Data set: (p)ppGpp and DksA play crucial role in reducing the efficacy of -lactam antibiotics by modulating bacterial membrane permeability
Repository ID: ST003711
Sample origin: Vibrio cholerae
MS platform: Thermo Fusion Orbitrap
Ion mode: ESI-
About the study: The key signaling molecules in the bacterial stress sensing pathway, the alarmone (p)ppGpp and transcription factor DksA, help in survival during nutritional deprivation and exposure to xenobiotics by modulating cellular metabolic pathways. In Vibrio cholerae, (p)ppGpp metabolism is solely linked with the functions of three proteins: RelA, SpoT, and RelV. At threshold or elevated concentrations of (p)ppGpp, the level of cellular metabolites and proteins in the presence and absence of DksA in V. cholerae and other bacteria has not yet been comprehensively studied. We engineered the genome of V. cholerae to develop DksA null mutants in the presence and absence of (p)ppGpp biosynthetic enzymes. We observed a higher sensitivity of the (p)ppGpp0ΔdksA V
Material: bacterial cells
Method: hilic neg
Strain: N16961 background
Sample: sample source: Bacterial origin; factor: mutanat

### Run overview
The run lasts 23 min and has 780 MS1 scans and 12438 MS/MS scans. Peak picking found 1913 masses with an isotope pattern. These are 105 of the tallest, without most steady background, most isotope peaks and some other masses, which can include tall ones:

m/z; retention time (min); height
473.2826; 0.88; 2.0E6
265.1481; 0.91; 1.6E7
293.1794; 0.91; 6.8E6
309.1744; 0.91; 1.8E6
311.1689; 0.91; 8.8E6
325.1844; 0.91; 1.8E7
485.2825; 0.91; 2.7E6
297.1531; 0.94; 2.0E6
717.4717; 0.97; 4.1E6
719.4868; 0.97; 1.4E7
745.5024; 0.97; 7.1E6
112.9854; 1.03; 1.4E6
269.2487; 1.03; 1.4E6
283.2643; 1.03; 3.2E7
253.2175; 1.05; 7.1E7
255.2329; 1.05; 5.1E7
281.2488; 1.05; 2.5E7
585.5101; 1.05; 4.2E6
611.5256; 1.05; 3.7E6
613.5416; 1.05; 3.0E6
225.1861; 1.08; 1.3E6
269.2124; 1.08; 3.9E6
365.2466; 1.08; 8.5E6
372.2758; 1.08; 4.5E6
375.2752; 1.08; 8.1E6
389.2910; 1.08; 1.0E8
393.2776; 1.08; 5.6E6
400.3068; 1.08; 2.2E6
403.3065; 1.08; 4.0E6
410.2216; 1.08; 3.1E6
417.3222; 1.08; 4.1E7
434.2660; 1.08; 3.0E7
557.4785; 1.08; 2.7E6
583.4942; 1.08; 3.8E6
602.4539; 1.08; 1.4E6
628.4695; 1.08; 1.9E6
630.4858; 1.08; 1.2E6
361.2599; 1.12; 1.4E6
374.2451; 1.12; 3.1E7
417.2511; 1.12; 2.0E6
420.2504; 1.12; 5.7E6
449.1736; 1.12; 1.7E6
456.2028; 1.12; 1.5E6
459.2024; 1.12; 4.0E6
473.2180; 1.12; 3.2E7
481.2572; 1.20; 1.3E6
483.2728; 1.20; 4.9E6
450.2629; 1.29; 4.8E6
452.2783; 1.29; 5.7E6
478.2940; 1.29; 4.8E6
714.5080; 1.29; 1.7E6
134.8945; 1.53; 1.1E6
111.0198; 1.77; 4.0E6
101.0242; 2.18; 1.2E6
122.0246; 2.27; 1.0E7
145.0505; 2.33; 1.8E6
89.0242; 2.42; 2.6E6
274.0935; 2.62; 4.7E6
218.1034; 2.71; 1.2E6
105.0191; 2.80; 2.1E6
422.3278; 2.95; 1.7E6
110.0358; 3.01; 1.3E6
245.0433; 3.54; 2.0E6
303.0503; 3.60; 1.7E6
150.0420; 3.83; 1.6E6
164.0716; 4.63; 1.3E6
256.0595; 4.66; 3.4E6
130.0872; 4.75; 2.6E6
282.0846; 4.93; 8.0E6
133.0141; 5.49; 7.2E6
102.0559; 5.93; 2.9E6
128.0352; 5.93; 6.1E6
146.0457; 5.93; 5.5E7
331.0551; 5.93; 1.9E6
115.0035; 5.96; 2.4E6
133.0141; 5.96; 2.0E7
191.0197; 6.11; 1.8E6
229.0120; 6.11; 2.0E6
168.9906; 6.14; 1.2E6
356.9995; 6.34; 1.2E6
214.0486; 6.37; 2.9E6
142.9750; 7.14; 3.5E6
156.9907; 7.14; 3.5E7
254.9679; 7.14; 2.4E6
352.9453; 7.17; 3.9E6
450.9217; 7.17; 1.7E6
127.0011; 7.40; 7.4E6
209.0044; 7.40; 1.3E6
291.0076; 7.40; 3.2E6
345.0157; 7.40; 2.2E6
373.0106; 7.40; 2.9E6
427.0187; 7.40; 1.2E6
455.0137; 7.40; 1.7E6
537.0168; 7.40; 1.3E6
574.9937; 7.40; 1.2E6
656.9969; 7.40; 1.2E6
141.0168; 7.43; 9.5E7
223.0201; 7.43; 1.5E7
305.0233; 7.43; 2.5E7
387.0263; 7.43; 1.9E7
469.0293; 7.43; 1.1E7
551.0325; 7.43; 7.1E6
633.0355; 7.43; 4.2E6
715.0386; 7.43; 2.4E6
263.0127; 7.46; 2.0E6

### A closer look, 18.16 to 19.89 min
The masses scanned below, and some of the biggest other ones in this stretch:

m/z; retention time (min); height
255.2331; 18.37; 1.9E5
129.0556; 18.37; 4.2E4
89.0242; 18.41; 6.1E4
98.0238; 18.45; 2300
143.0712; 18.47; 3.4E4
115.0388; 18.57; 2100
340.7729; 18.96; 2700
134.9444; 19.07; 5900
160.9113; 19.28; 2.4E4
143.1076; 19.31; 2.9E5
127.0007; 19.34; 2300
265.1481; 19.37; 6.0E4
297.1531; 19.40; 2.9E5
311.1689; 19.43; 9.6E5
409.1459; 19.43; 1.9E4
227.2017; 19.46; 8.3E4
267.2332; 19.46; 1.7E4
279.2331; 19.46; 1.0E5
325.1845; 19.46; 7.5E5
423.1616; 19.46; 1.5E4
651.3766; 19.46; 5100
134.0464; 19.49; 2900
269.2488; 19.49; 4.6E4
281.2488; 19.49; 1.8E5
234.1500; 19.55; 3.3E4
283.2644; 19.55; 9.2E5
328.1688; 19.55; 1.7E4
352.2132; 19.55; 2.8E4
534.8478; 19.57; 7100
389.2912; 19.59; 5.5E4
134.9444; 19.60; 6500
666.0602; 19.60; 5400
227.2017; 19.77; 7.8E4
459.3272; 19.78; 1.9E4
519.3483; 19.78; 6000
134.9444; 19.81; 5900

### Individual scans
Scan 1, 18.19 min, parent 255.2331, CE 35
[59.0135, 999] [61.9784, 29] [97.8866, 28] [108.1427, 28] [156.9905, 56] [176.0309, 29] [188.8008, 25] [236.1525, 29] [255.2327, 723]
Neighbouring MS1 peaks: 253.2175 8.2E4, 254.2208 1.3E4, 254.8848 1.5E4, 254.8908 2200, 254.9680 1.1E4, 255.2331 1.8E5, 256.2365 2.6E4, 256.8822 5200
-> C16H31O2-; most likely C16H32O2 as [M-H]-. No structure assigned. Estimated probability 0.70.
Possible structures for C16H32O2 [M-H]- (probability):
  Tetradecyl acetate, CCCCCCCCCCCCCCOC(C)=O: 0.14
  tetradecan-2-yl acetate, CCCCCCCCCCCCC(C)OC(C)=O: 0.03
  tetradecan-5-yl acetate, CCCCCCCCCC(CCCC)OC(C)=O: 0.03
  tetradecan-6-yl acetate, CCCCCCCCC(CCCCC)OC(C)=O: 0.03
  not listed: 0.77
Peak formulas, by exact mass:
  255.2327 = C16H31O2- (precursor)
  59.0135 = C2H3O2-

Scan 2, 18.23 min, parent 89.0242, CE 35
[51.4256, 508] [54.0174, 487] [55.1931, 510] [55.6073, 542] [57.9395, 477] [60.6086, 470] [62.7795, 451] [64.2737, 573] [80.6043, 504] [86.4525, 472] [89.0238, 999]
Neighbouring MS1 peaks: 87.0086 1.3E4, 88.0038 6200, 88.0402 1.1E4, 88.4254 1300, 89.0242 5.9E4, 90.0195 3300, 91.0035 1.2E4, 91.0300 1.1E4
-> Best ion formula, uncertain: C3H5O3-. This scan alone may not settle the call. Some main peaks are unassigned, so the spectrum may be mixed.

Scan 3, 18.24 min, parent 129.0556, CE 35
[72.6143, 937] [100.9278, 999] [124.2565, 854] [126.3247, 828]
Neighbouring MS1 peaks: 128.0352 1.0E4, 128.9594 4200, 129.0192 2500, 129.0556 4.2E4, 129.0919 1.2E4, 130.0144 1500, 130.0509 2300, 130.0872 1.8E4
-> Composition C6H9O3-; not identified further. This scan alone may not settle the call. Some main peaks are unassigned, so the spectrum may be mixed.

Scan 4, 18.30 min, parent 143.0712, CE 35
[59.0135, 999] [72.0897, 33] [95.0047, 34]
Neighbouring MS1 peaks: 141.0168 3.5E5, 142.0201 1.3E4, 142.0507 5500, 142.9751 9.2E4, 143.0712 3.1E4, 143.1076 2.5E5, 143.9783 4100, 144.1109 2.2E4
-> C7H11O3-; most likely C7H12O3 as [M-H]-. No structure assigned. Estimated probability 0.89. The spectrum may be mixed.
Peak formulas, by exact mass:
  59.0135 = C2H3O2- (C5H8O lost)

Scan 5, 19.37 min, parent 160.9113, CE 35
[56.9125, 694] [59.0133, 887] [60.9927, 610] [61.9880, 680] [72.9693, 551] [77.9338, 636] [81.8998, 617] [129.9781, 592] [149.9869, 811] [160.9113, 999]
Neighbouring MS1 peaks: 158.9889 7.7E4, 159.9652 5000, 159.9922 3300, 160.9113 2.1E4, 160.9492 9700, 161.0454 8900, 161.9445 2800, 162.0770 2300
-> Reads as inorganic or metal-containing ion. Estimated probability 0.65.

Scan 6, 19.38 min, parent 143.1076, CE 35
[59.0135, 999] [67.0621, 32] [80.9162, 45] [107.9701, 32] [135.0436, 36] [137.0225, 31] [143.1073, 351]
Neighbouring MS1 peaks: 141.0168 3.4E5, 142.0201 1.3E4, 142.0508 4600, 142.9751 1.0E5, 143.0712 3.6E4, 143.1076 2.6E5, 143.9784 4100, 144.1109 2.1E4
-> C8H15O2-; most likely C8H16O2 as [M-H]-. No structure assigned. Estimated probability 0.95.
Possible structures for C8H16O2 [M-H]- (probability):
  Hexyl acetate, CCCCCCOC(C)=O: 0.25
  not listed: 0.75
Peak formulas, by exact mass:
  143.1073 = C8H15O2- (precursor)
  59.0135 = C2H3O2- (C6H12 lost)

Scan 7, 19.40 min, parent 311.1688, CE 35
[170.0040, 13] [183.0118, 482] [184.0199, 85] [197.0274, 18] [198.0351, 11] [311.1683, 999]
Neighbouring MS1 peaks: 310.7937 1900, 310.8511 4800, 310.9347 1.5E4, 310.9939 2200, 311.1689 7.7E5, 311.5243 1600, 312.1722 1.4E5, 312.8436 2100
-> C17H27O3S-; most likely C17H28O3S as [M-H]-. No structure assigned. Estimated probability 0.99. Class: Benzene and substituted derivatives.
Possible structures for C17H28O3S [M-H]- (probability):
  4-undecan-3-ylbenzenesulfonic acid, CCCCCCCCC(CC)c1ccc(S(=O)(=O)O)cc1: 0.13
  4-undecan-6-ylbenzenesulfonic acid, CCCCCC(CCCCC)c1ccc(S(=O)(=O)O)cc1: 0.11
  C11-LAS, CCCCCCC(CCCC)c1ccc(S(=O)(=O)O)cc1: 0.07
  4-undecan-2-ylbenzenesulfonic acid, CCCCCCCCCC(C)c1ccc(S(=O)(=O)O)cc1: 0.07
  not listed: 0.62
Peak formulas, by exact mass:
  311.1683 = C17H27O3S- (precursor)
  184.0199 = C8H8O3S-•
  183.0118 = C8H7O3S-

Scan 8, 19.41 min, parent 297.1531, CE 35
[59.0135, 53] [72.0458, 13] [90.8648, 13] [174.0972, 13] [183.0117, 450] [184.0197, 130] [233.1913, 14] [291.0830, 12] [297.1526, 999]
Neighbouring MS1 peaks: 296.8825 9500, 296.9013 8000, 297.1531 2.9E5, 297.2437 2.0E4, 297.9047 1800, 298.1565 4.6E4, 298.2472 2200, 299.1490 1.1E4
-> C16H25O3S-; most likely C16H26O3S as [M-H]-. No structure assigned. Estimated probability 0.99. Class: Benzene and substituted derivatives.
Possible structures for C16H26O3S [M-H]- (probability):
  4-decan-2-ylbenzenesulfonic acid, CCCCCCCCC(C)c1ccc(S(=O)(=O)O)cc1: 0.09
  4-decan-3-ylbenzenesulfonic acid, CCCCCCCC(CC)c1ccc(S(=O)(=O)O)cc1: 0.06
  not listed: 0.85
Peak formulas, by exact mass:
  297.1526 = C16H25O3S- (precursor)
  184.0197 = C8H8O3S-•
  183.0117 = C8H7O3S-
  59.0135 = C2H3O2-

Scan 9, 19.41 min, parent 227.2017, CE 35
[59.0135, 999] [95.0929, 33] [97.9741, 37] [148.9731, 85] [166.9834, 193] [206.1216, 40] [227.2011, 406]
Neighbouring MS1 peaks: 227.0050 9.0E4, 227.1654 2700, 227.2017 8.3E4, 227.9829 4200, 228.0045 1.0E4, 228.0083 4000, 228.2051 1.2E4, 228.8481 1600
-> C14H27O2-; most likely C14H28O2 as [M-H]-. No structure assigned. Estimated probability 0.94. Class: Fatty Acyls.
Possible structures for C14H28O2 [M-H]- (probability):
  Dodecyl acetate, CCCCCCCCCCCCOC(C)=O: 0.11
  Myristic acid, CCCCCCCCCCCCCC(=O)O: 0.10
  not listed: 0.79
Peak formulas, by exact mass:
  227.2011 = C14H27O2- (precursor)
  59.0135 = C2H3O2-

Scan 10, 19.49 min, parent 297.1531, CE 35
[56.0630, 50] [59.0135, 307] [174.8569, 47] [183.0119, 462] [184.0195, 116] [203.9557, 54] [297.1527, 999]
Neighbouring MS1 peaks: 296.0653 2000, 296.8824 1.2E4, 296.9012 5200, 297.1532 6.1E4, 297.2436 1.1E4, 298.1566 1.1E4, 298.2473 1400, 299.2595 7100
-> C16H25O3S-; most likely C16H26O3S as [M-H]-. No structure assigned. Estimated probability 0.98. Class: Benzene and substituted derivatives.
Possible structures for C16H26O3S [M-H]- (probability):
  4-decan-2-ylbenzenesulfonic acid, CCCCCCCCC(C)c1ccc(S(=O)(=O)O)cc1: 0.09
  4-decan-3-ylbenzenesulfonic acid, CCCCCCCC(CC)c1ccc(S(=O)(=O)O)cc1: 0.06
  not listed: 0.85
Peak formulas, by exact mass:
  297.1527 = C16H25O3S- (precursor)
  184.0195 = C8H8O3S-•
  183.0119 = C8H7O3S-
  59.0135 = C2H3O2-

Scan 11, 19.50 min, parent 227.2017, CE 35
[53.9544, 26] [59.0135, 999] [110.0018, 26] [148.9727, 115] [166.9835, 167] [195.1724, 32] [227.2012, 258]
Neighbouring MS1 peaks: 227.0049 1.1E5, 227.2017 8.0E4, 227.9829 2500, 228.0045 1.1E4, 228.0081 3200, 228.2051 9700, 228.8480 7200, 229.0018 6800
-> C14H27O2-; most likely C14H28O2 as [M-H]-. No structure assigned. Estimated probability 0.94. Class: Fatty Acyls.
Possible structures for C14H28O2 [M-H]- (probability):
  Dodecyl acetate, CCCCCCCCCCCCOC(C)=O: 0.11
  Myristic acid, CCCCCCCCCCCCCC(=O)O: 0.10
  not listed: 0.79
Peak formulas, by exact mass:
  227.2012 = C14H27O2- (precursor)
  59.0135 = C2H3O2-

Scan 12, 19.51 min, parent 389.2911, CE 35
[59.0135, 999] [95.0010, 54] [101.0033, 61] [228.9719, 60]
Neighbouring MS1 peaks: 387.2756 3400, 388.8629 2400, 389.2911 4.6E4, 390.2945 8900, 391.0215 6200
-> Composition C21H41O6-; not identified further. Estimated probability 0.97.
Peak formulas, by exact mass:
  59.0135 = C2H3O2-

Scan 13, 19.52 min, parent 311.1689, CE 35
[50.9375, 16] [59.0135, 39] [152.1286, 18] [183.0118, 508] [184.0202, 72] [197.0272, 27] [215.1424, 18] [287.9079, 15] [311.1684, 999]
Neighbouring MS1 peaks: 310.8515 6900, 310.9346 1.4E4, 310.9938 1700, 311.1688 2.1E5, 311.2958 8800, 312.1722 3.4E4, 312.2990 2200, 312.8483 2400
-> C17H27O3S-; most likely C17H28O3S as [M-H]-. No structure assigned. Estimated probability 0.97. Class: Benzene and substituted derivatives.
Possible structures for C17H28O3S [M-H]- (probability):
  4-undecan-3-ylbenzenesulfonic acid, CCCCCCCCC(CC)c1ccc(S(=O)(=O)O)cc1: 0.13
  4-undecan-6-ylbenzenesulfonic acid, CCCCCC(CCCCC)c1ccc(S(=O)(=O)O)cc1: 0.11
  C11-LAS, CCCCCCC(CCCC)c1ccc(S(=O)(=O)O)cc1: 0.07
  4-undecan-2-ylbenzenesulfonic acid, CCCCCCCCCC(C)c1ccc(S(=O)(=O)O)cc1: 0.07
  not listed: 0.62
Peak formulas, by exact mass:
  311.1684 = C17H27O3S- (precursor)
  197.0272 = C9H9O3S-
  184.0202 = C8H8O3S-•
  183.0118 = C8H7O3S-
  59.0135 = C2H3O2-

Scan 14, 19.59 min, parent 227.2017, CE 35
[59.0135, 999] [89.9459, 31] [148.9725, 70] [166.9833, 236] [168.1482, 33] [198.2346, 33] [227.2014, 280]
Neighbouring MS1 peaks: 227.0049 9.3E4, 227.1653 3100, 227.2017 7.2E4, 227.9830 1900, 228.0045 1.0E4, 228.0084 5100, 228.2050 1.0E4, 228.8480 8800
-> C14H27O2-; most likely C14H28O2 as [M-H]-. No structure assigned. Estimated probability 0.94. Class: Fatty Acyls.
Possible structures for C14H28O2 [M-H]- (probability):
  Dodecyl acetate, CCCCCCCCCCCCOC(C)=O: 0.11
  Myristic acid, CCCCCCCCCCCCCC(=O)O: 0.10
  not listed: 0.79
Peak formulas, by exact mass:
  227.2014 = C14H27O2- (precursor)
  59.0135 = C2H3O2-

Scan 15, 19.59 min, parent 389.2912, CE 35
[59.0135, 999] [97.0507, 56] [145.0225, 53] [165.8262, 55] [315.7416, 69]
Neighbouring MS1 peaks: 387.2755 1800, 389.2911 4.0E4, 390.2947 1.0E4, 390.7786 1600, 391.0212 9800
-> Composition C21H41O6-; not identified further. Estimated probability 0.93.
Peak formulas, by exact mass:
  59.0135 = C2H3O2-

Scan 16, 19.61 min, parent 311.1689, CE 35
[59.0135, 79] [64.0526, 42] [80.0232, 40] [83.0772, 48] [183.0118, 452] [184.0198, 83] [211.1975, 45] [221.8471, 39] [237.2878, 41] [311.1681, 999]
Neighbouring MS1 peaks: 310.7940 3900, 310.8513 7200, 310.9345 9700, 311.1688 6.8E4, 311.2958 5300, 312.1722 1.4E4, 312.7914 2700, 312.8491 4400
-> C17H27O3S-; most likely C17H28O3S as [M-H]-. No structure assigned. Estimated probability 0.92. Class: Benzene and substituted derivatives.
Possible structures for C17H28O3S [M-H]- (probability):
  4-undecan-3-ylbenzenesulfonic acid, CCCCCCCCC(CC)c1ccc(S(=O)(=O)O)cc1: 0.13
  4-undecan-6-ylbenzenesulfonic acid, CCCCCC(CCCCC)c1ccc(S(=O)(=O)O)cc1: 0.11
  C11-LAS, CCCCCCC(CCCC)c1ccc(S(=O)(=O)O)cc1: 0.07
  4-undecan-2-ylbenzenesulfonic acid, CCCCCCCCCC(C)c1ccc(S(=O)(=O)O)cc1: 0.07
  not listed: 0.62
Peak formulas, by exact mass:
  311.1681 = C17H27O3S- (precursor)
  184.0198 = C8H8O3S-•
  183.0118 = C8H7O3S-
  59.0135 = C2H3O2-

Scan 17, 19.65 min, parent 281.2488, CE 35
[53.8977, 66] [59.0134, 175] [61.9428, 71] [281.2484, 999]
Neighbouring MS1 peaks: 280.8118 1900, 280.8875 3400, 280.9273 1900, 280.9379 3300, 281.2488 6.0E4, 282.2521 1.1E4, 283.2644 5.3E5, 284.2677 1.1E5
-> Composition C18H33O2-; not identified further. Estimated probability 0.90.
Peak formulas, by exact mass:
  281.2484 = C18H33O2- (precursor)
  59.0134 = C2H3O2-

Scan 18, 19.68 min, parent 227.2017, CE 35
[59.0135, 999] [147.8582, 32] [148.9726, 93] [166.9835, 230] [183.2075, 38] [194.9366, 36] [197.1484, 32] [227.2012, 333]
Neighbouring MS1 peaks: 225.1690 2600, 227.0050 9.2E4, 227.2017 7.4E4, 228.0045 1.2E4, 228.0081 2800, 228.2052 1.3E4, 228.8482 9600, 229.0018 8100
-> C14H27O2-; most likely C14H28O2 as [M-H]-. No structure assigned. Estimated probability 0.94. Class: Fatty Acyls.
Possible structures for C14H28O2 [M-H]- (probability):
  Dodecyl acetate, CCCCCCCCCCCCOC(C)=O: 0.11
  Myristic acid, CCCCCCCCCCCCCC(=O)O: 0.10
  not listed: 0.79
Peak formulas, by exact mass:
  227.2012 = C14H27O2- (precursor)
  59.0135 = C2H3O2-

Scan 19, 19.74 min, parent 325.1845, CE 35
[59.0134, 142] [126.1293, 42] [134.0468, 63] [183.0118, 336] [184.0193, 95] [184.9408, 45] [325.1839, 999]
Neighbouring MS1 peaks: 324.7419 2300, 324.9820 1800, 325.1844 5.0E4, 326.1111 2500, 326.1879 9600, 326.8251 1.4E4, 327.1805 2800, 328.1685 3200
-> C18H29O3S-; most likely C18H30O3S as [M-H]-. No structure assigned. Estimated probability 0.94. Class: Benzene and substituted derivatives.
Possible structures for C18H30O3S [M-H]- (probability):
  4-dodecan-3-ylbenzenesulfonic acid, CCCCCCCCCC(CC)c1ccc(S(=O)(=O)O)cc1: 0.17
  4-dodecan-2-ylbenzenesulfonic acid, CCCCCCCCCCC(C)c1ccc(S(=O)(=O)O)cc1: 0.11
  Dodecylbenzenesulfonic acid, CCCCCCCCCCCCc1ccc(S(=O)(=O)O)cc1: 0.11
  4-dodecan-4-ylbenzenesulfonic acid, CCCCCCCCC(CCC)c1ccc(S(=O)(=O)O)cc1: 0.04
  4-dodecan-5-ylbenzenesulfonic acid, CCCCCCCC(CCCC)c1ccc(S(=O)(=O)O)cc1: 0.03
  not listed: 0.54
Peak formulas, by exact mass:
  325.1839 = C18H29O3S- (precursor)
  184.0193 = C8H8O3S-•
  183.0118 = C8H7O3S-
  59.0134 = C2H3O2-

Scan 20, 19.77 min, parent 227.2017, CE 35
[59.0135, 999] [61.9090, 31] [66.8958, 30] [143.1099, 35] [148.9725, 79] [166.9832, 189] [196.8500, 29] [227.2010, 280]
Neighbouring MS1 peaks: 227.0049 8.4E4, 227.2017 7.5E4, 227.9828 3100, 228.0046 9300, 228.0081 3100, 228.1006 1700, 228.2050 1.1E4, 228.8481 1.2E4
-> C14H27O2-; most likely C14H28O2 as [M-H]-. No structure assigned. Estimated probability 0.94. Class: Fatty Acyls.
Possible structures for C14H28O2 [M-H]- (probability):
  Dodecyl acetate, CCCCCCCCCCCCOC(C)=O: 0.11
  Myristic acid, CCCCCCCCCCCCCC(=O)O: 0.10
  not listed: 0.79
Peak formulas, by exact mass:
  227.2010 = C14H27O2- (precursor)
  59.0135 = C2H3O2-

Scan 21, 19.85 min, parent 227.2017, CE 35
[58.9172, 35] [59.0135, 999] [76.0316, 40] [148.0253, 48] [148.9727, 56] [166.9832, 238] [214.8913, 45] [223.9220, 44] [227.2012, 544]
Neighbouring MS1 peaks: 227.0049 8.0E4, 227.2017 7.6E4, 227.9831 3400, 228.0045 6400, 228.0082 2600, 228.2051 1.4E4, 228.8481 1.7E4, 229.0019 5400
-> C14H27O2-; most likely C14H28O2 as [M-H]-. No structure assigned. Estimated probability 0.93. Class: Fatty Acyls.
Possible structures for C14H28O2 [M-H]- (probability):
  Dodecyl acetate, CCCCCCCCCCCCOC(C)=O: 0.11
  Myristic acid, CCCCCCCCCCCCCC(=O)O: 0.10
  not listed: 0.79
Peak formulas, by exact mass:
  227.2012 = C14H27O2- (precursor)
  59.0135 = C2H3O2-

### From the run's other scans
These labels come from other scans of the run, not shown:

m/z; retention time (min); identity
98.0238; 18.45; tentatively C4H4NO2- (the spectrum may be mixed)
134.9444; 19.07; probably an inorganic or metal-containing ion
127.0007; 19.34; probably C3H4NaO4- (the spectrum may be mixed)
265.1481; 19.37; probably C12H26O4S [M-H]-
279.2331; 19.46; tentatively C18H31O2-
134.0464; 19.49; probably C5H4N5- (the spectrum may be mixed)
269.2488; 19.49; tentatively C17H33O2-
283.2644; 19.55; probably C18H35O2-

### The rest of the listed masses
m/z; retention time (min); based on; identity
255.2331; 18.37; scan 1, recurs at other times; probably C16H32O2 [M-H]- (perhaps background, or a peak's tail)
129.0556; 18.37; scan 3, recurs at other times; probably C6H9O3- (the spectrum may be mixed) (perhaps background, or a peak's tail)
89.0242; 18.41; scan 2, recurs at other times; tentatively C3H5O3- (the spectrum may be mixed) (perhaps background, or a peak's tail)
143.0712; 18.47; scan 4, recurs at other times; probably C7H12O3 [M-H]- (the spectrum may be mixed) (perhaps background, or a peak's tail)
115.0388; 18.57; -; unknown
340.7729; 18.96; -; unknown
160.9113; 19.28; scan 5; probably an inorganic or metal-containing ion
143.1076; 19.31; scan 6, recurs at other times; probably C8H16O2 [M-H]- (perhaps background, or a peak's tail)
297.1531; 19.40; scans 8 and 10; probably C16H26O3S [M-H]-
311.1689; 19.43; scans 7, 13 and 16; probably C17H28O3S [M-H]-
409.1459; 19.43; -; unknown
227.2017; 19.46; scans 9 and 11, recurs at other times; probably C14H28O2 [M-H]- (perhaps background, or a peak's tail)
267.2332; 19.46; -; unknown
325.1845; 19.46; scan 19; probably C18H30O3S [M-H]-
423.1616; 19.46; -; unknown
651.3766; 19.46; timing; probably [2M-H]- of the molecule that gives 325.1845 (C18H30O3S)
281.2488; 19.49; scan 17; C18H33O2-
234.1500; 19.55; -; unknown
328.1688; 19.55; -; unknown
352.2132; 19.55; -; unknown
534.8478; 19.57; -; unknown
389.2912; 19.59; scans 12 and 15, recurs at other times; C21H41O6- (perhaps background, or a peak's tail)
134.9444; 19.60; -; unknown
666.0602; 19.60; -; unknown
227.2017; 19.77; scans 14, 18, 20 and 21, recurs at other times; probably C14H28O2 [M-H]- (perhaps background, or a peak's tail)
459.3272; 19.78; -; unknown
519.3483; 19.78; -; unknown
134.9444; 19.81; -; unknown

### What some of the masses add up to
- At 19.46 min, 2 masses probably come from one molecule, C18H30O3S: 325.1845 [M-H]- and 651.3766 [2M-H]-.